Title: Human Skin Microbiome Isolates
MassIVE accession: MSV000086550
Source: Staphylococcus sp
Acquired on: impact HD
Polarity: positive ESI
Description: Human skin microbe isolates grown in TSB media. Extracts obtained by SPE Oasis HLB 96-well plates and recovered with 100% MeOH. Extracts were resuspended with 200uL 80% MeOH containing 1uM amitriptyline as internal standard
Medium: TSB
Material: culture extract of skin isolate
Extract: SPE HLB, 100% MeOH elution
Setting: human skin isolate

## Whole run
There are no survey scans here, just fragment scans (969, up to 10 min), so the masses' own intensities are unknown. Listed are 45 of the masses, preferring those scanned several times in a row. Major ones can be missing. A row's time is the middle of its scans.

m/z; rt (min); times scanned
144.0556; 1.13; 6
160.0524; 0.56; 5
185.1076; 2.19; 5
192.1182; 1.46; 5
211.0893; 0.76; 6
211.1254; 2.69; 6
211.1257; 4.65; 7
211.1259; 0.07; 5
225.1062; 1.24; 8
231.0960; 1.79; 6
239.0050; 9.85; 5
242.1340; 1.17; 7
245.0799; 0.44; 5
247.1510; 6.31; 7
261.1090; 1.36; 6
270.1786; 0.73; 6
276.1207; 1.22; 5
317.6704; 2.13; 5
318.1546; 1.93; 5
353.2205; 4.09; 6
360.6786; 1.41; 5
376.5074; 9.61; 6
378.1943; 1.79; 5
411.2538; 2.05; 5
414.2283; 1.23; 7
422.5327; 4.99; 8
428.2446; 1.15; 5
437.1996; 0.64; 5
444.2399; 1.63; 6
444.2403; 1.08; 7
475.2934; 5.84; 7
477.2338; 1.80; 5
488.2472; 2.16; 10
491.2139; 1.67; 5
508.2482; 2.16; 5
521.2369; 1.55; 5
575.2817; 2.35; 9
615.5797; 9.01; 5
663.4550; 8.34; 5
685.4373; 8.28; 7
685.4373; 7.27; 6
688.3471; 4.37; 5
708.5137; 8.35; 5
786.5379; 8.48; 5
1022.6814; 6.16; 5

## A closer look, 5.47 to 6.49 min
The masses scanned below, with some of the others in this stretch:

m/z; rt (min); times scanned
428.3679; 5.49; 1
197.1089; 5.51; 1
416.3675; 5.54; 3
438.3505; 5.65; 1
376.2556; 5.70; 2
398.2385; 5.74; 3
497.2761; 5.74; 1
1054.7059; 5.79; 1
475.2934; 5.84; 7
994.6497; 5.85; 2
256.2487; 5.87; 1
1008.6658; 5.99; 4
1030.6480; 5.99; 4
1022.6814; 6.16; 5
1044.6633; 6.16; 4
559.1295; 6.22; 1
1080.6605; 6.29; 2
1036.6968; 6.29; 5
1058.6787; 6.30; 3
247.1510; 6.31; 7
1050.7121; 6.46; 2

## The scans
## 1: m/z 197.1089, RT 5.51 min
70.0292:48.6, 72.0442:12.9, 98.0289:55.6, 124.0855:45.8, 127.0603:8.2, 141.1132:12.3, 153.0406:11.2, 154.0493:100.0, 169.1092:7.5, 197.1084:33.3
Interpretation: No annotation.

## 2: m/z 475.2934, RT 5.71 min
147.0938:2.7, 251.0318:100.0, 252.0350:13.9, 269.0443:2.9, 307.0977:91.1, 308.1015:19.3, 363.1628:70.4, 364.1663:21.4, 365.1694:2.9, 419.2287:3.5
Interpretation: Tentative composition C26H35N8O+. This ion alone may not settle the call. Some main peaks are unassigned, so the spectrum may be mixed.

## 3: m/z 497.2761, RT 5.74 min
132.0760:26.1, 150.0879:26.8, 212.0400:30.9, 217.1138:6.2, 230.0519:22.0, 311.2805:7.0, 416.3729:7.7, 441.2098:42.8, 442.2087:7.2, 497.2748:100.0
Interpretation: Tentative composition C27H37N4O5+. A better scan would help confirm this.

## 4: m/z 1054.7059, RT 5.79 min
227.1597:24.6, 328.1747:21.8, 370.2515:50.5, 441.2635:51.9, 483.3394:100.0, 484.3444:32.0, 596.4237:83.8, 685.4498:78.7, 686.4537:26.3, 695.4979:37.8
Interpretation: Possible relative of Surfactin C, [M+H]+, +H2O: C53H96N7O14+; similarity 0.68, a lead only.

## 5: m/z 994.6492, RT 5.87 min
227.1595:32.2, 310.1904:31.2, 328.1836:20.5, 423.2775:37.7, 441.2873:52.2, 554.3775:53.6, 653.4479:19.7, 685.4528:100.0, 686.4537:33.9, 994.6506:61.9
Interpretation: Unknown.

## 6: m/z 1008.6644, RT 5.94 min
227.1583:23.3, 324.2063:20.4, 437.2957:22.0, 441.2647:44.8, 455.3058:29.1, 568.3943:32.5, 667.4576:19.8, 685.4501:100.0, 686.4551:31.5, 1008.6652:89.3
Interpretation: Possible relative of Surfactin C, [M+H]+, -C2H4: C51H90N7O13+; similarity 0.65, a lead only.

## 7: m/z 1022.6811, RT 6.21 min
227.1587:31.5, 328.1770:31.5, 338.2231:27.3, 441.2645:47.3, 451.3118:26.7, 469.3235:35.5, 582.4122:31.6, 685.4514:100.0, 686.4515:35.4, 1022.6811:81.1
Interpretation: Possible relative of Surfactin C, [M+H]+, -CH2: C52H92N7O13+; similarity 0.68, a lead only.

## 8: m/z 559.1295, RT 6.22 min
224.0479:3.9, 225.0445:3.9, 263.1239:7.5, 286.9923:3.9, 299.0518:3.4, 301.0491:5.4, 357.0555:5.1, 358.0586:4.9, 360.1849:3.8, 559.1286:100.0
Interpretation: Tentative composition C26H25ClN6NaO3S+. A better scan would help confirm this.
Candidates for C26H25ClN6O3S [M+Na]+, with the chance of each:
- N#CCCN(C1CCCC1)S(=O)(=O)c1ccc(Nc2ncc3c(n2)-c2ccc(Cl)cc2NC(=O)C3)cc1 (8%)
- [C-]#[N+]CCN(C1CCCC1)S(=O)(=O)c1ccc(Nc2ncc3c(n2)-c2ccc(Cl)cc2NC(=O)C3)cc1 (3%)
- other (89%)
Assigned peaks:
- m/z 299.0518 C20H11OS+
- m/z 559.1286 precursor

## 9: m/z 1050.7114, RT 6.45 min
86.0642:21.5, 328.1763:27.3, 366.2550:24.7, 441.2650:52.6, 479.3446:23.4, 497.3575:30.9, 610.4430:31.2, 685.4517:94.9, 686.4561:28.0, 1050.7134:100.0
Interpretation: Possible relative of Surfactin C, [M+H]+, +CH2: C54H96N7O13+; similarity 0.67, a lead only.

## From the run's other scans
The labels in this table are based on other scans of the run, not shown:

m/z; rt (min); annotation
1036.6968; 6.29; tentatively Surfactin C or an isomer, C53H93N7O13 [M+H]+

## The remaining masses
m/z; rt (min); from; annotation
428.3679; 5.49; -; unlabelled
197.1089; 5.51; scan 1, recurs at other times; unlabelled (perhaps background, or a peak's tail)
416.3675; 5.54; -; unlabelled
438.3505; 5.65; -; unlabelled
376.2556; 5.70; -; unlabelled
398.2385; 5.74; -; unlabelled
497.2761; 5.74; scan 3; tentatively C27H37N4O5+
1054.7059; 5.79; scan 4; unlabelled
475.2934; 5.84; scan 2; tentatively C26H35N8O+ (the spectrum may be mixed)
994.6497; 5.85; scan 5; unlabelled
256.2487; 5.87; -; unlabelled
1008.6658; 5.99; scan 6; unlabelled
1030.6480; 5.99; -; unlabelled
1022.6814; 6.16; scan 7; unlabelled
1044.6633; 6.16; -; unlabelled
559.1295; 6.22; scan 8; tentatively C26H25ClN6NaO3S+
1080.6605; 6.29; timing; probably [M+2Na-H]+ of the molecule that gives 1036.6968 (tentatively Surfactin C or an isomer)
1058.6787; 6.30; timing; probably [M+Na]+ of the molecule that gives 1036.6968 (tentatively Surfactin C or an isomer)
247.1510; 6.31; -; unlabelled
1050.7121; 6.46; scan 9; unlabelled

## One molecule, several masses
- At 6.29 min, 3 masses probably come from one molecule, tentatively Surfactin C or an isomer (C53H93N7O13): 1036.6968 [M+H]+, 1058.6787 [M+Na]+ and 1080.6605 [M+2Na-H]+.